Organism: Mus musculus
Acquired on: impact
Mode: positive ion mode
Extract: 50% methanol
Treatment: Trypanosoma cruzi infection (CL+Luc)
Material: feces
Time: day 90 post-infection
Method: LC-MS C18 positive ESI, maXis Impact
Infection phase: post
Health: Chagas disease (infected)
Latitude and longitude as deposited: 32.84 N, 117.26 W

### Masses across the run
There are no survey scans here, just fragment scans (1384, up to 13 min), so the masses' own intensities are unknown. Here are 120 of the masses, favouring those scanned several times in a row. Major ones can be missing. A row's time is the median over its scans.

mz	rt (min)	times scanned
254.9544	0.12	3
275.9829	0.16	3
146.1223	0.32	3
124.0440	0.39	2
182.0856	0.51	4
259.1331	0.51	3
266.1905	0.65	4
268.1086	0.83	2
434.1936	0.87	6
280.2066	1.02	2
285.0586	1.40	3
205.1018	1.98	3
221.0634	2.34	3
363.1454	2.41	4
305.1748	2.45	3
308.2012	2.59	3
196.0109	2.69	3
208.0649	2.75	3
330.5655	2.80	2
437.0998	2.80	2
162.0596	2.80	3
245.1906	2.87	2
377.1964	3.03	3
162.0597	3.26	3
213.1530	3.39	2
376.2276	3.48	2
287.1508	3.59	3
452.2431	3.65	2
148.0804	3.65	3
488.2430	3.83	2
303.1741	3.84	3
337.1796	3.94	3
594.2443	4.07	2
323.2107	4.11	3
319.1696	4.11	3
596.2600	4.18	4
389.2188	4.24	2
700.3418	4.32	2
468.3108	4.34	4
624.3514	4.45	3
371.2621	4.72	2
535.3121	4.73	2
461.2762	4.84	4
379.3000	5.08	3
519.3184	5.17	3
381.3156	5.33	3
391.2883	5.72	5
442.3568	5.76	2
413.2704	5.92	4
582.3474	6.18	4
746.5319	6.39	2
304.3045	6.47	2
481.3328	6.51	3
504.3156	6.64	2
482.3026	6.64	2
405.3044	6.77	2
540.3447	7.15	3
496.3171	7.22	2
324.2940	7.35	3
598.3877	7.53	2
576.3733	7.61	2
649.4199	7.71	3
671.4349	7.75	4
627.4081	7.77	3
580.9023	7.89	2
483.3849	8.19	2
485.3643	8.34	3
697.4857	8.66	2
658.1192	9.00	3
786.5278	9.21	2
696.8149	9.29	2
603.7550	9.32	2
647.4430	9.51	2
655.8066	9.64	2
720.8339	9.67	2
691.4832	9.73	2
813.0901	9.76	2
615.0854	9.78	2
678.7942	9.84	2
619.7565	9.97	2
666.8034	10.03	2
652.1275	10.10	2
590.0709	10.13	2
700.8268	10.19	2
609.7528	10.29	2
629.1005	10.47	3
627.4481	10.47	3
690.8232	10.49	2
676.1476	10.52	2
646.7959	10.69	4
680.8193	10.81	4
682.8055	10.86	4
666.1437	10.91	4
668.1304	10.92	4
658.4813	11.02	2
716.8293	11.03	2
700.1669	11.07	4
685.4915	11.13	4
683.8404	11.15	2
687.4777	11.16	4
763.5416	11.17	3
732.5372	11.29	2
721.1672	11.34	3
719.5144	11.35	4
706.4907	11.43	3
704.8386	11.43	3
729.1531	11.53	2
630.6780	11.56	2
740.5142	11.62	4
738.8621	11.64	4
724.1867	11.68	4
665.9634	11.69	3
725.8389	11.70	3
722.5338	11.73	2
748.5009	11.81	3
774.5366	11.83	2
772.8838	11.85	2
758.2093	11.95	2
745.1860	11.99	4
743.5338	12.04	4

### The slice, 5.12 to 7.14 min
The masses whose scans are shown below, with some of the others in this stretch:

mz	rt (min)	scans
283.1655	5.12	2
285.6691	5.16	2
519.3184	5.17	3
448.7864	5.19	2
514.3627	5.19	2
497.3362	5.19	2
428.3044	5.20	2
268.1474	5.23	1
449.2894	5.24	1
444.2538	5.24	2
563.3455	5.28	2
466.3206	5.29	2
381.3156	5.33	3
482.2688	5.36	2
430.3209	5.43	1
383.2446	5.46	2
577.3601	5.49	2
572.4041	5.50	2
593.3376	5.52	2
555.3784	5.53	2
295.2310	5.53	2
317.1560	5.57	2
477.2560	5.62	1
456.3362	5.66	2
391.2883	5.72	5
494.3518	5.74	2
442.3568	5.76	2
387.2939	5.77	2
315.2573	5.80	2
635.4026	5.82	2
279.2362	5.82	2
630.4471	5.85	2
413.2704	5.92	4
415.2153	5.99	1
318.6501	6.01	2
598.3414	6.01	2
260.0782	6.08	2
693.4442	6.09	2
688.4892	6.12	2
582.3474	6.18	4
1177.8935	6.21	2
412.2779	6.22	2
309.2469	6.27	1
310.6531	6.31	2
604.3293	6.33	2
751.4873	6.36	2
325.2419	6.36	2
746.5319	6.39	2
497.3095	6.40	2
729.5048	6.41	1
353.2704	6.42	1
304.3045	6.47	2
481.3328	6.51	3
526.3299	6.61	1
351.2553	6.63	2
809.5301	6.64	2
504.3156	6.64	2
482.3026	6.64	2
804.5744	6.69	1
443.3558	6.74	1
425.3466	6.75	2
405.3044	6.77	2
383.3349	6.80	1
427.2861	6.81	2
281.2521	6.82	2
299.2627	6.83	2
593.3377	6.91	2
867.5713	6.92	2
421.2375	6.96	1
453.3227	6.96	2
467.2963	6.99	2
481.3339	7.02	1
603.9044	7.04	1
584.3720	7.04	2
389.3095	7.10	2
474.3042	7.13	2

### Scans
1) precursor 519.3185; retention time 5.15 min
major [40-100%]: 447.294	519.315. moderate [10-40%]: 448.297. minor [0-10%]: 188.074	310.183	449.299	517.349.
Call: Tentative composition C24H48NaO10+. This ion alone may not settle the call. Estimated probability 0.72.

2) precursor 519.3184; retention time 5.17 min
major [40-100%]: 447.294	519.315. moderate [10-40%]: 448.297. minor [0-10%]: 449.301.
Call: Tentative composition C24H48NaO10+. This ion alone may not settle the call. Estimated probability 0.72.

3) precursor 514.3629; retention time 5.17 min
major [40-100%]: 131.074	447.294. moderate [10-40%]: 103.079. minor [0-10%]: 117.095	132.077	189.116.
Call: Tentative composition C24H52NO10+. A better scan would help confirm this. Estimated probability 0.73.

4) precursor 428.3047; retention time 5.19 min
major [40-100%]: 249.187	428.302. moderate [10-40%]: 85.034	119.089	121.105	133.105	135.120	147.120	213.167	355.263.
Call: Tentative composition C23H42NO6+. A better scan would help confirm this.

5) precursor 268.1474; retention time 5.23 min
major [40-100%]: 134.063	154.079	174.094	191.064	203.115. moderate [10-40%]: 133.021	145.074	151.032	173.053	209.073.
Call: Precursor loses C3H9N to 209.073. No formula scored well. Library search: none.

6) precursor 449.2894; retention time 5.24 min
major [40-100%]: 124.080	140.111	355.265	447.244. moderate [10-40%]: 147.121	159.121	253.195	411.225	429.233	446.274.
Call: The ion is C24H42NaO6+. This ion alone may not settle the call. Much of the strong signal is not assigned to this ion.

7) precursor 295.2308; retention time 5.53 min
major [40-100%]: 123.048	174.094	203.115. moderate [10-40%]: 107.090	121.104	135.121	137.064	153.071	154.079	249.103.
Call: Tentative composition C18H31O3+. Possibly formed in the source. Much of the strong signal is not assigned to this ion.

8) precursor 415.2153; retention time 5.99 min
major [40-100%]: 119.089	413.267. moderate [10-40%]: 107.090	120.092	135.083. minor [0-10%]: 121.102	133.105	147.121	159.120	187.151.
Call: Tentative composition C24H31O6+. Much of the strong signal is not assigned to this ion.

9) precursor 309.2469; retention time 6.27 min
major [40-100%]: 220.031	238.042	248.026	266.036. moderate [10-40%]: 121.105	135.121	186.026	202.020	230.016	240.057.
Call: No formula scored well. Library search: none.

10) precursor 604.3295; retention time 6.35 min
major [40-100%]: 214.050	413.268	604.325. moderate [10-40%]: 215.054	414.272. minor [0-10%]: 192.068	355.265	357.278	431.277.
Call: Tentative composition C34H47NNaO7+. Estimated probability 0.64.
Possible structures for C34H47NO7 [M+Na]+ (probability): CC(CCC(=O)O)C1CCC2C3C(O)CC4CC(OC(=O)CC5C(=O)Nc6ccccc65)CCC4(C)C3CC(O)C12C (in silico): 0.23; something else: 0.77

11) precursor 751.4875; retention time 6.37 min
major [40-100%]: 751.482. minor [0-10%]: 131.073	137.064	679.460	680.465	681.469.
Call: Tentative composition C36H72NaO14+. This ion alone may not settle the call. Estimated probability 0.80.

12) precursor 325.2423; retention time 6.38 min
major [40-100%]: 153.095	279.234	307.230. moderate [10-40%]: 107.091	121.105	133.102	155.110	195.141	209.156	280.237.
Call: Tentative composition C19H33O4+. Estimated probability 0.74.

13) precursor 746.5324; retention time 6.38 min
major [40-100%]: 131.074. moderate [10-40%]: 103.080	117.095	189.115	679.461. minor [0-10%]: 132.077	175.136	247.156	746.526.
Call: Tentative composition C36H76NO14+. Estimated probability 0.65. Likely class: Organooxygen compounds.

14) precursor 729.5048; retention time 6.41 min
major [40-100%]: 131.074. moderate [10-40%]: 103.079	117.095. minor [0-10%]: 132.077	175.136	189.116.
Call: Tentative composition C36H73O14+. This ion alone may not settle the call. Much of the strong signal is not assigned to this ion.

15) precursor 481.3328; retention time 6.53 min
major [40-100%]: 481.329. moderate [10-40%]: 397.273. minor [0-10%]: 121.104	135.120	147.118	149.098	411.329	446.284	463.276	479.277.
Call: No formula scored well. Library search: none.

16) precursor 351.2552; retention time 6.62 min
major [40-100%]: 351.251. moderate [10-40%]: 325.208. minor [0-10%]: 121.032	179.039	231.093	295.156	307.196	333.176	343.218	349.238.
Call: Tentative composition C19H36NaO4+. This ion alone may not settle the call.

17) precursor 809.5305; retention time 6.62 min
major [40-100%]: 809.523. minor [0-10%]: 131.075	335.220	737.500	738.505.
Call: C39H78NaO15+; most likely C39H78O15 as [M+Na]+. No structure assigned. This ion alone may not settle the call. Estimated probability 0.71.

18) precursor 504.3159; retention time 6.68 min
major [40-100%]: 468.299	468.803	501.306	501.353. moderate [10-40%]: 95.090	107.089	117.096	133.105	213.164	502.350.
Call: No formula scored well. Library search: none.

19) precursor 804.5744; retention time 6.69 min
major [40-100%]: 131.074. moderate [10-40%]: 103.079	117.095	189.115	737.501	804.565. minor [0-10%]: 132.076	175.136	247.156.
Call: Comes out with scan 17, and together they fit one molecule, C39H78O15, as [M+Na]+ there and [M+NH4]+ here. The ion is then C39H82NO15+.

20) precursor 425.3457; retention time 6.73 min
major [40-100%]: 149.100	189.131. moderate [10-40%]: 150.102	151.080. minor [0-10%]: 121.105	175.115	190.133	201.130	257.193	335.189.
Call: Tentative composition C29H45O2+. Much of the strong signal is not assigned to this ion.

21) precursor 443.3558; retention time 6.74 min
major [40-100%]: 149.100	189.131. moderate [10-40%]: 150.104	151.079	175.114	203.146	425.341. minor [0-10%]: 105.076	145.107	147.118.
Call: The ion is C29H47O3+. A better scan would help confirm this. Much of the strong signal is not assigned to this ion.

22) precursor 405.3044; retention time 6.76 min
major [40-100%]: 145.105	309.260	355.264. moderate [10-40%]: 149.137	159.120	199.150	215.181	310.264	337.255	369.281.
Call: Precursor loses 2 H2O to 369.281. Tentatively methyl (3alpha)-3-hydroxy-12-oxocholan-24-oate, COC(=O)CCC(C)C1CCC2C3CCC4CC(O)CCC4(C)C3CC(=O)C12C (C25H40O4, [M+H]+). Estimated probability 0.55. Likely class: Steroids and steroid derivatives. A better scan would help confirm this.
Possible structures for C25H40O4 [M+H]+ (probability): methyl (3alpha)-3-hydroxy-12-oxocholan-24-oate, COC(=O)CCC(C)C1CCC2C3CCC4CC(O)CCC4(C)C3CC(=O)C12C: 0.55; 7b-Hydroxy-3-oxo-5b-cholan-24-oate, COC(=O)CCC(C)C1CCC2C3C(O)CC4CC(=O)CCC4(C)C3CCC12C: 0.07; COC(=O)CCC(C)C1CCC2C3CCC4CCCCC4(C)C3C(O)C(=O)C12C: 0.07; COC1CCC2(C)C(CCC3C2CC(=O)C2(C)C(C(C)CCC(=O)O)CCC32)C1: 0.03; something else: 0.28

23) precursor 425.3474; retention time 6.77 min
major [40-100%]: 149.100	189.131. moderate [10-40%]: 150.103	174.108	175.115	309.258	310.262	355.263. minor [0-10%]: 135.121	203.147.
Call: Tentative composition C29H45O2+. A better scan would help confirm this. Much of the strong signal is not assigned to this ion.

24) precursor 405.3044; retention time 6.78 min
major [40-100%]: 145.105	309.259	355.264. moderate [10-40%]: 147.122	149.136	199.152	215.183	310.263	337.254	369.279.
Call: Tentatively methyl (3alpha)-3-hydroxy-12-oxocholan-24-oate, COC(=O)CCC(C)C1CCC2C3CCC4CC(O)CCC4(C)C3CC(=O)C12C (C25H40O4, [M+H]+). Estimated probability 0.54. Likely class: Steroids and steroid derivatives. A better scan would help confirm this.
Possible structures for C25H40O4 [M+H]+ (probability): methyl (3alpha)-3-hydroxy-12-oxocholan-24-oate, COC(=O)CCC(C)C1CCC2C3CCC4CC(O)CCC4(C)C3CC(=O)C12C: 0.54; 7b-Hydroxy-3-oxo-5b-cholan-24-oate, COC(=O)CCC(C)C1CCC2C3C(O)CC4CC(=O)CCC4(C)C3CCC12C: 0.06; COC(=O)CCC(C)C1CCC2C3CCC4CCCCC4(C)C3C(O)C(=O)C12C: 0.06; COC1CCC2(C)C(CCC3C2CC(=O)C2(C)C(C(C)CCC(=O)O)CCC32)C1: 0.03; something else: 0.31

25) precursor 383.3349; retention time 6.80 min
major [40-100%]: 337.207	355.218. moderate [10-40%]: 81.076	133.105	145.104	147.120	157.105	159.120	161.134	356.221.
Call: Tentative composition C27H43O+. A better scan would help confirm this. Much of the strong signal is not assigned to this ion.

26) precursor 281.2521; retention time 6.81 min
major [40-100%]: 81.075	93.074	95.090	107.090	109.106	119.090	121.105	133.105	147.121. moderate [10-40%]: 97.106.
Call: The ion is C18H33O2+. Much of the strong signal is not assigned to this ion.

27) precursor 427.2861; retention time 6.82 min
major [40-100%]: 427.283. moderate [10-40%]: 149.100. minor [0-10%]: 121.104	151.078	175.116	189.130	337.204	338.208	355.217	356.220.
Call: Elutes with scan 22, and the two masses fit one molecule, C25H40O4, as [M+H]+ there and [M+Na]+ here. The ion is then C25H40NaO4+.

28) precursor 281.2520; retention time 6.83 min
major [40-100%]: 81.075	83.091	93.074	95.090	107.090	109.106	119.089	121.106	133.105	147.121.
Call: The ion is C18H33O2+. Much of the strong signal is not assigned to this ion.

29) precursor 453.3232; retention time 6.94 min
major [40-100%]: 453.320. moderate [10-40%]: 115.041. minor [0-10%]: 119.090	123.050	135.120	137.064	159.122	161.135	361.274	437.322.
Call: C24H46NaO6+; most likely C24H46O6 as [M+Na]+. No structure assigned. A better scan would help confirm this. Estimated probability 0.86.

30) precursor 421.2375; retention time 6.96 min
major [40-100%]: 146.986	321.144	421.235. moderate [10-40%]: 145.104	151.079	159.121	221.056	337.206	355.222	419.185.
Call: Best structure, with high confidence: Tri(butoxyethyl)phosphate, CCCCOCCOP(=O)(OCCOCCCC)OCCOCCCC (C18H39O7P, [M+Na]+).

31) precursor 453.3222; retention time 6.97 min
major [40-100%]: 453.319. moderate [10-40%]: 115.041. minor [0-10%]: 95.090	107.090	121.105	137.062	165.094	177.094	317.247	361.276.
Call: C24H46NaO6+; most likely C24H46O6 as [M+Na]+. No structure assigned. A better scan would help confirm this. Estimated probability 0.86.

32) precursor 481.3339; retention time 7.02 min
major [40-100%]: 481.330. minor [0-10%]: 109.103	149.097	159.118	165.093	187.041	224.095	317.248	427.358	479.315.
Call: No formula scored well. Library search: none.

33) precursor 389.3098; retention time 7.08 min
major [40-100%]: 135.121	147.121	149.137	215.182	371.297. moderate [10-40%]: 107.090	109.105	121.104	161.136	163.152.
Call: Tentative composition C25H41O3+. A better scan would help confirm this. Much of the strong signal is not assigned to this ion.

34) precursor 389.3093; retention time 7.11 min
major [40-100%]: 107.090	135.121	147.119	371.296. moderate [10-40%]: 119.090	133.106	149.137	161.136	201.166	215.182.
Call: The ion is C25H41O3+. A better scan would help confirm this. Much of the strong signal is not assigned to this ion.

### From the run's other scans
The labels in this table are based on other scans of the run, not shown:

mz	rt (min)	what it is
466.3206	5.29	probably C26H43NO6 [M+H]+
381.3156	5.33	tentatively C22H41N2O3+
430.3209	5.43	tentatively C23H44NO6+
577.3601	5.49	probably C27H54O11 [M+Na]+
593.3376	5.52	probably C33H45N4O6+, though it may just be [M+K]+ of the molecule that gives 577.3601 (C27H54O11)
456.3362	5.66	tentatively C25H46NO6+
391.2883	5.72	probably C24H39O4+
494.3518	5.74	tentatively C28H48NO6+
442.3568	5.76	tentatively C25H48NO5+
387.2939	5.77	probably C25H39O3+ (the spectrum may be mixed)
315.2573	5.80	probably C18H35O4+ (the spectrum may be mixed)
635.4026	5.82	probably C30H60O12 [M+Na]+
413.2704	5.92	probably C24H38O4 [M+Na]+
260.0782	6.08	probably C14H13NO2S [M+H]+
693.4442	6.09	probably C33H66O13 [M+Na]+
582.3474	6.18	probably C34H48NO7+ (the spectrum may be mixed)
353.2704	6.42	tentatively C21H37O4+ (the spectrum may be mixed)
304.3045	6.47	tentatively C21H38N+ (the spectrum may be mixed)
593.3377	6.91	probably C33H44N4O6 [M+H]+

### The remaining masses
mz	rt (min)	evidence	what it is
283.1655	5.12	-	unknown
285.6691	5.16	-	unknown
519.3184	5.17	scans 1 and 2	tentatively C24H48NaO10+
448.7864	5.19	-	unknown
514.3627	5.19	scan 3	tentatively C24H52NO10+
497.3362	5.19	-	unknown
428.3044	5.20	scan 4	tentatively C23H42NO6+
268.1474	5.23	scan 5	unknown
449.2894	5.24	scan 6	probably C24H42NaO6+ (the spectrum may be mixed)
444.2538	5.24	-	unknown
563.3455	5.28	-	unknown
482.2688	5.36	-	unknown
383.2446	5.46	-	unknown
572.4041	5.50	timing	probably [M+NH4]+ of the molecule that gives 577.3601 (C27H54O11)
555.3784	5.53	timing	probably [M+H]+ of the molecule that gives 577.3601 (C27H54O11)
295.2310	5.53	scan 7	tentatively C18H31O3+ (the spectrum may be mixed)
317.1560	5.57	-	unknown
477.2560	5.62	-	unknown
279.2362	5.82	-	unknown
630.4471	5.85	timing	probably [M+NH4]+ of the molecule that gives 635.4026 (C30H60O12)
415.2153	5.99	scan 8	tentatively C24H31O6+ (the spectrum may be mixed)
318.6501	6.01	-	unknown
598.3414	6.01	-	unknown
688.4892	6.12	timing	probably [M+NH4]+ of the molecule that gives 693.4442 (C33H66O13)
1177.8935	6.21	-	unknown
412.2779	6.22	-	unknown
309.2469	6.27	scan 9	unknown
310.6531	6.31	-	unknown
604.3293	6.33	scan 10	tentatively C34H47NNaO7+
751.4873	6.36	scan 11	tentatively C36H72NaO14+
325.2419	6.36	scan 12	tentatively C19H33O4+
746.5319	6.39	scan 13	tentatively C36H76NO14+
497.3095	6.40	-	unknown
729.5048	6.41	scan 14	tentatively C36H73O14+ (the spectrum may be mixed)
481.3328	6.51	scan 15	unknown
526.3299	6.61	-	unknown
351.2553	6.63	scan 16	tentatively C19H36NaO4+
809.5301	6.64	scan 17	probably C39H78O15 [M+Na]+
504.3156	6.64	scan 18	unknown
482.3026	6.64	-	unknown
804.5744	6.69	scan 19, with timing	probably [M+NH4]+ of the molecule that gives 809.5301 (C39H78O15)
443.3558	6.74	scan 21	probably C29H47O3+ (the spectrum may be mixed)
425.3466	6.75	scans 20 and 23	tentatively C29H45O2+ (the spectrum may be mixed)
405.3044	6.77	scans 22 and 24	tentatively methyl (3alpha)-3-hydroxy-12-oxocholan-24-oate, C25H40O4 [M+H]+
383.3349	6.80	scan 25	tentatively C27H43O+ (the spectrum may be mixed)
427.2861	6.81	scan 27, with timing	probably [M+Na]+ of the molecule that gives 405.3044 (C25H40O4)
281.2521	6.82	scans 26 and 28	probably C18H33O2+ (the spectrum may be mixed)
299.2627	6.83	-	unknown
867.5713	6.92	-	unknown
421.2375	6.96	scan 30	likely Tri(butoxyethyl)phosphate, C18H39O7P [M+Na]+, usually a lab contaminant
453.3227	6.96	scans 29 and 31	probably C24H46O6 [M+Na]+
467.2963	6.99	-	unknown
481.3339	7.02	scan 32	unknown
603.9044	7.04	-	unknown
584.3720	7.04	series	likely an ethoxylated polymer, one of a series 44.026 Da apart in neutral mass
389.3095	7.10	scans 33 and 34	tentatively C25H41O3+ (the spectrum may be mixed)
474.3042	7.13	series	likely an ethoxylated polymer, one of a series 44.026 Da apart in neutral mass

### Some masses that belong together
- At 5.49 min, 3 masses probably come from one molecule, C27H54O11: 577.3601 [M+Na]+, 555.3784 [M+H]+ and 572.4041 [M+NH4]+.
- At 5.82 min, 2 masses probably come from one molecule, C30H60O12: 635.4026 [M+Na]+ and 630.4471 [M+NH4]+.
- At 6.09 min, 2 masses probably come from one molecule, C33H66O13: 693.4442 [M+Na]+ and 688.4892 [M+NH4]+.
- At 6.64 min, 2 masses probably come from one molecule, C39H78O15: 809.5301 [M+Na]+ and 804.5744 [M+NH4]+.
- At 6.77 min, 2 masses probably come from one molecule, tentatively methyl (3alpha)-3-hydroxy-12-oxocholan-24-oate (C25H40O4): 405.3044 [M+H]+ and 427.2861 [M+Na]+.